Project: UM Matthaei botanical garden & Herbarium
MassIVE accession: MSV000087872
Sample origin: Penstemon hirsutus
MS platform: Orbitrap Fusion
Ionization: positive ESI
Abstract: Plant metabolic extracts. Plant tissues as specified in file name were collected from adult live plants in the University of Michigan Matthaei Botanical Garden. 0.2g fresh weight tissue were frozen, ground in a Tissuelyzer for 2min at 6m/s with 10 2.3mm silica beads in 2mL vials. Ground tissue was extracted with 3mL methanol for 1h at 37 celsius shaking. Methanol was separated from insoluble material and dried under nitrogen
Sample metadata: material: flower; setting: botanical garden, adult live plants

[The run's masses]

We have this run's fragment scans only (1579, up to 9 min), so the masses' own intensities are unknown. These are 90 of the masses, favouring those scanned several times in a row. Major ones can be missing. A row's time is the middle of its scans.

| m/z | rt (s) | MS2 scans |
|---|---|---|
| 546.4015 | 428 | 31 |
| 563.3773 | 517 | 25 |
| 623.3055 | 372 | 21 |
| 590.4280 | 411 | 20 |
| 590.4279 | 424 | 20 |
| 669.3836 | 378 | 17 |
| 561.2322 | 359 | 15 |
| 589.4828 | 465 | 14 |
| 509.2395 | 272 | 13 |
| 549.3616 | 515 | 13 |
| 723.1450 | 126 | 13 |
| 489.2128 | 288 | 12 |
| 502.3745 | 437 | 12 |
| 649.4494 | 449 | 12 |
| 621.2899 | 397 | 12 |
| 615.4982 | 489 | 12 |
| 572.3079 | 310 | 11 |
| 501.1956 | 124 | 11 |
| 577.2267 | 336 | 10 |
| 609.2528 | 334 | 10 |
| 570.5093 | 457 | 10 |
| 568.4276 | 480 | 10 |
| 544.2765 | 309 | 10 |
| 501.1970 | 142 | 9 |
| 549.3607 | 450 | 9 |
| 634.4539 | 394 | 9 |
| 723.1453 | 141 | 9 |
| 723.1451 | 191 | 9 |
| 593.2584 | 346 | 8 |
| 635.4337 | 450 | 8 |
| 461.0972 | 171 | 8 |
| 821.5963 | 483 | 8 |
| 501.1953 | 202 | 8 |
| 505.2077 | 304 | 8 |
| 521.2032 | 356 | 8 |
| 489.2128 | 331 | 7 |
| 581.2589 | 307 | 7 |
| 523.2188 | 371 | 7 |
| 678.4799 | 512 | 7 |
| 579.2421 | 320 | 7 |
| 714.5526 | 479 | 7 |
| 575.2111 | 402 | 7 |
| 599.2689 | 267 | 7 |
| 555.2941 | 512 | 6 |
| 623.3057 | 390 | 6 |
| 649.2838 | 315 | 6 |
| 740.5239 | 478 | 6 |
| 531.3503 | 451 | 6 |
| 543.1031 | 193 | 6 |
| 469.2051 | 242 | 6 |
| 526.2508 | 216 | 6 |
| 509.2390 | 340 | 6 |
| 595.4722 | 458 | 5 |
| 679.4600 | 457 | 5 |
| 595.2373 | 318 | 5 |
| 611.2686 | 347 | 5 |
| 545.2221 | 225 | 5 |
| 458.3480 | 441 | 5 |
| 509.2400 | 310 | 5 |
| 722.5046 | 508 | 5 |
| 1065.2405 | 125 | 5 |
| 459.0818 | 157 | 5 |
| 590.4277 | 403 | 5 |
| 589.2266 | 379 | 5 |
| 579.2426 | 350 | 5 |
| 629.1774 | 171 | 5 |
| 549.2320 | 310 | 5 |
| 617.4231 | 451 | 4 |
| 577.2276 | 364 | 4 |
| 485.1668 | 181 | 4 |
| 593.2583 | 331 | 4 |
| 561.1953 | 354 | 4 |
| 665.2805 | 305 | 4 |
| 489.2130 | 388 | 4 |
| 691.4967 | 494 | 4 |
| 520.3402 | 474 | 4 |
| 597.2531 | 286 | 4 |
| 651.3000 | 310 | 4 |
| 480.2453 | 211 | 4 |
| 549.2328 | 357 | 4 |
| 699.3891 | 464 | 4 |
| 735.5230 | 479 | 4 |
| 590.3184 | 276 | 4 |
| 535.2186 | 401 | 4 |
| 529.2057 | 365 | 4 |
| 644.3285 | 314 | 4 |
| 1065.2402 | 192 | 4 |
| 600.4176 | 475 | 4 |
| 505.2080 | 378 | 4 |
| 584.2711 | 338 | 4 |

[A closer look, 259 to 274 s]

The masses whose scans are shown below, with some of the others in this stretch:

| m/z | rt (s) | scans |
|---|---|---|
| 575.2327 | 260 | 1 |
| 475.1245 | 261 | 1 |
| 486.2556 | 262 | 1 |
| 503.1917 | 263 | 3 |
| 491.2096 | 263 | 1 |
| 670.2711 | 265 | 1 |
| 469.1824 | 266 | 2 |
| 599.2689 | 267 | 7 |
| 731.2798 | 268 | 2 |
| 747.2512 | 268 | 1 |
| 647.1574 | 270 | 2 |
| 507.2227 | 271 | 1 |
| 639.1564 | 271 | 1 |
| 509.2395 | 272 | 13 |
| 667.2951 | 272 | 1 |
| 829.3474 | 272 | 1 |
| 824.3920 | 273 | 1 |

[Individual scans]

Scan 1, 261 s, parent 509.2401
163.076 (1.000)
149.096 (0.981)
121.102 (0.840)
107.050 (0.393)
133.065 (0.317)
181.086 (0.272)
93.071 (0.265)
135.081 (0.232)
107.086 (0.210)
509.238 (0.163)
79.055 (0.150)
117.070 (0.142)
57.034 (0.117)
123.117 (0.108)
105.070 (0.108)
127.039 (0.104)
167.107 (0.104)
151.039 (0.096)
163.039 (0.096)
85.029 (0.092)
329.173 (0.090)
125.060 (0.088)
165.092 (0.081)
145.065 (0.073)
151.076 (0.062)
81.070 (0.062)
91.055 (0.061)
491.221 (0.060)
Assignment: Composition C26H37O10+; not identified further.
Fragment ions: 57.034 C3H5O+ | 79.055 C6H7+ | 81.070 C6H9+ | 85.029 C4H5O2+ | 91.055 C7H7+ | 93.071 C7H9+ | 105.070 C8H9+ | 107.050 C7H7O+ | 107.086 C8H11+ | 117.070 C9H9+ | 121.102 C9H13+ | 123.117 C9H15+ | 125.060 C7H9O2+ | 127.039 C6H7O3+ | 133.065 C9H9O+ | 135.081 C9H11O+ | 145.065 C10H9O+ | 149.096 C10H13O+ | 151.039 C8H7O3+ | 151.076 C9H11O2+ | 163.039 C9H7O3+ | 163.076 C10H11O2+ | 165.092 C10H13O2+ | 167.107 C10H15O2+ | 181.086 C10H13O3+ | 509.238 precursor

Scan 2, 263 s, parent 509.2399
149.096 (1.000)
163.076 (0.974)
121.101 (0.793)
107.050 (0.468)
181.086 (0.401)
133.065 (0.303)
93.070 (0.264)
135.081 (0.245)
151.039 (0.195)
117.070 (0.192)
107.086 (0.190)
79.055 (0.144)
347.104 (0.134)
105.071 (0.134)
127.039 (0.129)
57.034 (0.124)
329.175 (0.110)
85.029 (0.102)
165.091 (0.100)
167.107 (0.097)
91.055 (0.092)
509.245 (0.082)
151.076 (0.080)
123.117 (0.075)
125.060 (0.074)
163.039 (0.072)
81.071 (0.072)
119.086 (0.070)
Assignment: Composition C26H37O10+; not identified further.
Fragment ions: 57.034 C3H5O+ | 79.055 C6H7+ | 81.071 C6H9+ | 85.029 C4H5O2+ | 91.055 C7H7+ | 93.070 C7H9+ | 105.071 C8H9+ | 107.050 C7H7O+ | 107.086 C8H11+ | 117.070 C9H9+ | 119.086 C9H11+ | 121.101 C9H13+ | 123.117 C9H15+ | 125.060 C7H9O2+ | 127.039 C6H7O3+ | 133.065 C9H9O+ | 135.081 C9H11O+ | 149.096 C10H13O+ | 151.039 C8H7O3+ | 151.076 C9H11O2+ | 163.039 C9H7O3+ | 163.076 C10H11O2+ | 165.091 C10H13O2+ | 167.107 C10H15O2+ | 181.086 C10H13O3+ | 329.175 C20H25O4+ (C6H12O6 lost) | 509.245 precursor

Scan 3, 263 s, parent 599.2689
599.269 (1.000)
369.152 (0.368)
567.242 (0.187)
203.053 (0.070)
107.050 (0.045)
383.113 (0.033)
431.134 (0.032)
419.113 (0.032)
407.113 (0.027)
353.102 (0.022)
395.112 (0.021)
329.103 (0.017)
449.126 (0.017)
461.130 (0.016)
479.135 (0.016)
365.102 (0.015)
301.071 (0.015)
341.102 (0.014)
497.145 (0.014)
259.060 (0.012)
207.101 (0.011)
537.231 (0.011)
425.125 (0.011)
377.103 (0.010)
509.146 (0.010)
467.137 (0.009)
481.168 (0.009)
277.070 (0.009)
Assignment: Tentative composition C27H44NaO13+. A better scan would help confirm this.
Fragment ions: 107.050 C7H7O+ | 203.053 C6H12NaO6+ | 301.071 C16H13O6+ | 329.103 C18H17O6+ | 369.152 C16H26NaO8+ | 449.126 C16H26NaO13+ (C11H18 lost) | 567.242 C26H40NaO12+ (CH4O lost) | 599.269 precursor

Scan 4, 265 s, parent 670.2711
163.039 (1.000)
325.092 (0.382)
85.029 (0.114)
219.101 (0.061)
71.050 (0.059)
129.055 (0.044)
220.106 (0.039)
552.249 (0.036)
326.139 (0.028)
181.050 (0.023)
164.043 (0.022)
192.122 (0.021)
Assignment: Tentative composition C31H44NO15+.
Fragment ions: 71.050 C4H7O+ | 85.029 C4H5O2+ | 129.055 C6H9O3+ | 163.039 C9H7O3+ | 219.101 C13H15O3+ | 325.092 C15H17O8+

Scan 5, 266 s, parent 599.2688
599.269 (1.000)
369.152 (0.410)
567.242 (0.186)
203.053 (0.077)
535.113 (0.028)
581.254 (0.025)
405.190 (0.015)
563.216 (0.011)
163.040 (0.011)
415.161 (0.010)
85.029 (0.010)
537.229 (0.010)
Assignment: Tentative composition C27H44NaO13+. A better scan would help confirm this.
Fragment ions: 203.053 C6H12NaO6+ | 369.152 C16H26NaO8+ | 567.242 C26H40NaO12+ (CH4O lost) | 599.269 precursor

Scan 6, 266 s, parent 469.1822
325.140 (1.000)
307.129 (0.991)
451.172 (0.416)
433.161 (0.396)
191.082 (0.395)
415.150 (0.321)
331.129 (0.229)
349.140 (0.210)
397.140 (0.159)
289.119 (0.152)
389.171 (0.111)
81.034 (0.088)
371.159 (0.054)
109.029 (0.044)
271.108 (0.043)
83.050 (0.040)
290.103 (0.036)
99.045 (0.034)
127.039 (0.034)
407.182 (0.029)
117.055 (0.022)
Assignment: Tentative composition C21H29N2O10+.
Fragment ions: 81.034 C5H5O+ | 109.029 C6H5O2+ | 191.082 C10H11N2O2+ | 271.108 C15H15N2O3+ (C6H14O7 lost) | 289.119 C15H17N2O4+ (C6H12O6 lost) | 307.129 C15H19N2O5+ (C6H10O5 lost) | 325.140 C15H21N2O6+ (C6H8O4 lost) | 331.129 C17H19N2O5+ (C4H10O5 lost) | 349.140 C17H21N2O6+ (C4H8O4 lost) | 371.159 C20H23N2O5+ | 389.171 C20H25N2O6+ (CH4O4 lost) | 397.140 C21H21N2O6+ | 415.150 C21H23N2O7+ (3 H2O lost) | 433.161 C21H25N2O8+ (2 H2O lost) | 451.172 C21H27N2O9+ (H2O lost)

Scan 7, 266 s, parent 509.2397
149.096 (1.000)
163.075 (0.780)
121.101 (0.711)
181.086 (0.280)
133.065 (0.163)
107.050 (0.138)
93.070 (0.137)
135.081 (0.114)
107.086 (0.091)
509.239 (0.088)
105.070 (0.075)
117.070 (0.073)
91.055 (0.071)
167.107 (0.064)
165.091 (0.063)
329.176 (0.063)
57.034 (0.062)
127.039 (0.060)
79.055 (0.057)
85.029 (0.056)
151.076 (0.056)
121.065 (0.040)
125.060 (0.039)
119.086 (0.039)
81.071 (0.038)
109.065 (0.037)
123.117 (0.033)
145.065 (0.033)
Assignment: Composition C26H37O10+; not identified further.
Fragment ions: 57.034 C3H5O+ | 79.055 C6H7+ | 85.029 C4H5O2+ | 91.055 C7H7+ | 93.070 C7H9+ | 105.070 C8H9+ | 107.050 C7H7O+ | 107.086 C8H11+ | 117.070 C9H9+ | 121.101 C9H13+ | 127.039 C6H7O3+ | 133.065 C9H9O+ | 135.081 C9H11O+ | 149.096 C10H13O+ | 151.076 C9H11O2+ | 163.075 C10H11O2+ | 165.091 C10H13O2+ | 167.107 C10H15O2+ | 181.086 C10H13O3+ | 329.176 C20H25O4+ (C6H12O6 lost) | 509.239 precursor

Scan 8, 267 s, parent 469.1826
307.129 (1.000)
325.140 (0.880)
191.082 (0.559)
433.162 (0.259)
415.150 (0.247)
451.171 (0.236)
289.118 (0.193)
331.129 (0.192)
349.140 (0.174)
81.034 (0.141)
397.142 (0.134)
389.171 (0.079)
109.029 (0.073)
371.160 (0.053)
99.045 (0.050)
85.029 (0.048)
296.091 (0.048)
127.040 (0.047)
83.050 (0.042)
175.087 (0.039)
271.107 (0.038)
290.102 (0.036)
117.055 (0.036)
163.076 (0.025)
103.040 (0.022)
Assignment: Tentative composition C21H29N2O10+.
Fragment ions: 81.034 C5H5O+ | 83.050 C5H7O+ | 85.029 C4H5O2+ | 99.045 C5H7O2+ | 109.029 C6H5O2+ | 127.040 C6H7O3+ | 191.082 C10H11N2O2+ | 289.118 C15H17N2O4+ (C6H12O6 lost) | 307.129 C15H19N2O5+ (C6H10O5 lost) | 325.140 C15H21N2O6+ (C6H8O4 lost) | 331.129 C17H19N2O5+ (C4H10O5 lost) | 349.140 C17H21N2O6+ (C4H8O4 lost) | 371.160 C20H23N2O5+ | 389.171 C20H25N2O6+ (CH4O4 lost) | 397.142 C21H21N2O6+ | 415.150 C21H23N2O7+ (3 H2O lost) | 433.162 C21H25N2O8+ (2 H2O lost) | 451.171 C21H27N2O9+ (H2O lost)

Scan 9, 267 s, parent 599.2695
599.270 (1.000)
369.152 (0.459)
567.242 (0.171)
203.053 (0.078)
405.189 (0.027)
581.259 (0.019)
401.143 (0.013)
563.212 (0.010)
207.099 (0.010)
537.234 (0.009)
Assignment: Candidate ion formulas, none certain: C27H44NaO13+ 0.29.

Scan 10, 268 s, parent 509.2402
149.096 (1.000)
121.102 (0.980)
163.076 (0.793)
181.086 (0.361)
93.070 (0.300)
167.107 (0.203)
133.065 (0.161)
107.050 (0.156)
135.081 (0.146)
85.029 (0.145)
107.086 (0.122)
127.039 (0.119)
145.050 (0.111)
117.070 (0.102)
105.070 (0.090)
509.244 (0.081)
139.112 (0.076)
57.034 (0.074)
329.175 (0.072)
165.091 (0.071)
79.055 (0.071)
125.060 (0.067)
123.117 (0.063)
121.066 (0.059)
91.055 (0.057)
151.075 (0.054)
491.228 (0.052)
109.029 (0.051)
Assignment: Composition C26H37O10+; not identified further.
Fragment ions: 57.034 C3H5O+ | 79.055 C6H7+ | 85.029 C4H5O2+ | 91.055 C7H7+ | 93.070 C7H9+ | 105.070 C8H9+ | 107.050 C7H7O+ | 107.086 C8H11+ | 109.029 C6H5O2+ | 117.070 C9H9+ | 121.066 C8H9O+ | 121.102 C9H13+ | 123.117 C9H15+ | 125.060 C7H9O2+ | 127.039 C6H7O3+ | 133.065 C9H9O+ | 135.081 C9H11O+ | 139.112 C9H15O+ | 145.050 C6H9O4+ | 149.096 C10H13O+ | 151.075 C9H11O2+ | 163.076 C10H11O2+ | 165.091 C10H13O2+ | 167.107 C10H15O2+ | 181.086 C10H13O3+ | 329.175 C20H25O4+ (C6H12O6 lost) | 491.228 C26H35O9+ (H2O lost) | 509.244 precursor

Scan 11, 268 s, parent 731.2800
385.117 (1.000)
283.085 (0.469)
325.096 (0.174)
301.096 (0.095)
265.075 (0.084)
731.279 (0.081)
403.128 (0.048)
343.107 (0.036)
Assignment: Candidate ion formulas, none certain: C30H53O16P2+ 0.20; C35H49NaO13P+ 0.20.

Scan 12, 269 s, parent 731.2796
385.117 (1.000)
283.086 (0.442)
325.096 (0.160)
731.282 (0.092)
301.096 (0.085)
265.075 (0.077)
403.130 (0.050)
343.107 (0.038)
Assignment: Candidate ion formulas, none certain: C30H53O16P2+ 0.28; C35H49NaO13P+ 0.22.

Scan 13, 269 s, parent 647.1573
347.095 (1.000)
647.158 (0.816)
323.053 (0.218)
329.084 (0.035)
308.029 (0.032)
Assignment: Level 3: C28H32O16 | [M+Na]+ | COc1cc(O)c2c(=O)c(OC3OC(CO)C(O)C(O)C3OC3OC(CO)C(O)C(O)C3O)c(-c3ccc(O)cc3)oc2c1 or isomer.
Fragment ions: 323.053 C16H12NaO6+ | 329.084 C12H18NaO9+ | 347.095 C12H20NaO10+ | 647.158 precursor

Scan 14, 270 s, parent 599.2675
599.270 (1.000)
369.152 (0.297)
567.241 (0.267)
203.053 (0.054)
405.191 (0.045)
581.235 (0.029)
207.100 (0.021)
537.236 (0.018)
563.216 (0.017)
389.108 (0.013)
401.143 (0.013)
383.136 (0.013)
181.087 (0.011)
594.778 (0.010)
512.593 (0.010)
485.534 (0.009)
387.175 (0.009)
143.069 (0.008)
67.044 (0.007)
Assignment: Composition C27H44NaO13+; not identified further. A better scan would help confirm this.
Fragment ions: 203.053 C6H12NaO6+ | 207.100 C10H16NaO3+ | 369.152 C16H26NaO8+ | 383.136 C18H23O9+ | 405.191 C20H30NaO7+ (C7H14O6 lost) | 567.241 C26H40NaO12+ (CH4O lost) | 599.270 precursor

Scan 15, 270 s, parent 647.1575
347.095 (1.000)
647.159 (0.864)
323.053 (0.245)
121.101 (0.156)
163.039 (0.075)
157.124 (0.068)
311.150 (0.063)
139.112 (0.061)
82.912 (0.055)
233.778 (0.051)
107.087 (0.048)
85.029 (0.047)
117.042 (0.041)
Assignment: C28H32NaO16+; most likely C28H32O16 as [M+Na]+. No structure assigned.
Fragment ions: 85.029 C4H5O2+ | 107.087 C8H11+ | 121.101 C9H13+ | 139.112 C9H15O+ | 157.124 C9H17O2+ | 163.039 C9H7O3+ | 311.150 C16H23O6+ | 323.053 C16H12NaO6+ | 347.095 C12H20NaO10+ | 647.159 precursor
Ranked candidates for C28H32O16 [M+Na]+: 8% Nervilifordin b, COc1cc(O)c2c(=O)c(OC3OC(CO)C(OC4OC(CO)C(O)C(O)C4O)C(O)C3O)c(-c3ccc(O)cc3)oc2c1 | 6% COc1cc(O)c2c(=O)cc(-c3ccc(OC4OC(COC5OC(CO)C(O)C(O)C5O)C(O)C(O)C4O)c(O)c3)oc2c1 | 4% COc1cc(O)c2c(=O)c(OC3OC(CO)C(O)C(O)C3OC3OC(CO)C(O)C(O)C3O)c(-c3ccc(O)cc3)oc2c1 | 82% none of these

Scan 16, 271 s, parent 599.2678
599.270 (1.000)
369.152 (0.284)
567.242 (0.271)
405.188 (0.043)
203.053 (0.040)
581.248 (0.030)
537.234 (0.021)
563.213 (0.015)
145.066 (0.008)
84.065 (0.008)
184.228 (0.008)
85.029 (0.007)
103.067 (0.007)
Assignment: Composition C27H44NaO13+; not identified further. A better scan would help confirm this.
Fragment ions: 203.053 C6H12NaO6+ | 369.152 C16H26NaO8+ | 405.188 C20H30NaO7+ (C7H14O6 lost) | 567.242 C26H40NaO12+ (CH4O lost) | 599.270 precursor

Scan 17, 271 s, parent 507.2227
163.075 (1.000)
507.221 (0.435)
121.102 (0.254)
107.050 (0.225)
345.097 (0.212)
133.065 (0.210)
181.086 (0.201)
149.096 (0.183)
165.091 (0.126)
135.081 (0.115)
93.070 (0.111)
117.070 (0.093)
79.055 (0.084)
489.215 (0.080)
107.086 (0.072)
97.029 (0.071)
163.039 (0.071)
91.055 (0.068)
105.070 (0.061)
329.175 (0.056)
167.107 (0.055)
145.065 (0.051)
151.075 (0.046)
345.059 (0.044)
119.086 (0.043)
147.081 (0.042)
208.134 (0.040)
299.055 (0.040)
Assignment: Composition C26H35O10+; not identified further.
Fragment ions: 79.055 C6H7+ | 91.055 C7H7+ | 93.070 C7H9+ | 97.029 C5H5O2+ | 105.070 C8H9+ | 107.050 C7H7O+ | 107.086 C8H11+ | 117.070 C9H9+ | 119.086 C9H11+ | 121.102 C9H13+ | 133.065 C9H9O+ | 135.081 C9H11O+ | 145.065 C10H9O+ | 147.081 C10H11O+ | 149.096 C10H13O+ | 151.075 C9H11O2+ | 163.039 C9H7O3+ | 163.075 C10H11O2+ | 165.091 C10H13O2+ | 167.107 C10H15O2+ | 181.086 C10H13O3+ | 329.175 C20H25O4+ (C6H10O6 lost) | 345.097 C18H17O7+ (C8H18O3 lost) | 507.221 precursor

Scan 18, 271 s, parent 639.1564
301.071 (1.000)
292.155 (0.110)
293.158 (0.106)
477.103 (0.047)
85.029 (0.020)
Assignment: C28H31O17+; most likely C28H30O17 as [M+H]+. No structure assigned.
Fragment ions: 301.071 C16H13O6+ | 477.103 C22H21O12+ (C6H10O5 lost)

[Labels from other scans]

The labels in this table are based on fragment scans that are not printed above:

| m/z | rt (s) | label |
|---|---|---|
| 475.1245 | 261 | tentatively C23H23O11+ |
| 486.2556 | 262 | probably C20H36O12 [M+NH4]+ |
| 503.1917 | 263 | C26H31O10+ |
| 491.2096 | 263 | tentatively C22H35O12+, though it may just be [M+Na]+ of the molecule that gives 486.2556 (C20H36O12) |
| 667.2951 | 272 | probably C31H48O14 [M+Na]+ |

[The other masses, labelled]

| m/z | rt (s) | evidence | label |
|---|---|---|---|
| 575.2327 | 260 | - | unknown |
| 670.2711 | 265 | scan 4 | tentatively C31H44NO15+ |
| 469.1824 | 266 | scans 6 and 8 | tentatively C21H29N2O10+ |
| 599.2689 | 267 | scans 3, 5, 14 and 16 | tentatively C27H44NaO13+ |
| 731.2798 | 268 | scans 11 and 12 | unknown |
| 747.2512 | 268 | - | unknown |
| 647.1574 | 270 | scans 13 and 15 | tentatively COc1cc(O)c2c(=O)c(OC3OC(CO)C(O)C(O)C3OC3OC(CO)C(O)C(O)C3O)c(-c3ccc(O)cc3)oc2c1 or an isomer, C28H32O16 [M+Na]+ |
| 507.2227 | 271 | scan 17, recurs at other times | C26H35O10+ (perhaps background, or a peak's tail) |
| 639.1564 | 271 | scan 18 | probably C28H30O17 [M+H]+ |
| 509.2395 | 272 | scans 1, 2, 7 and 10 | C26H37O10+ |
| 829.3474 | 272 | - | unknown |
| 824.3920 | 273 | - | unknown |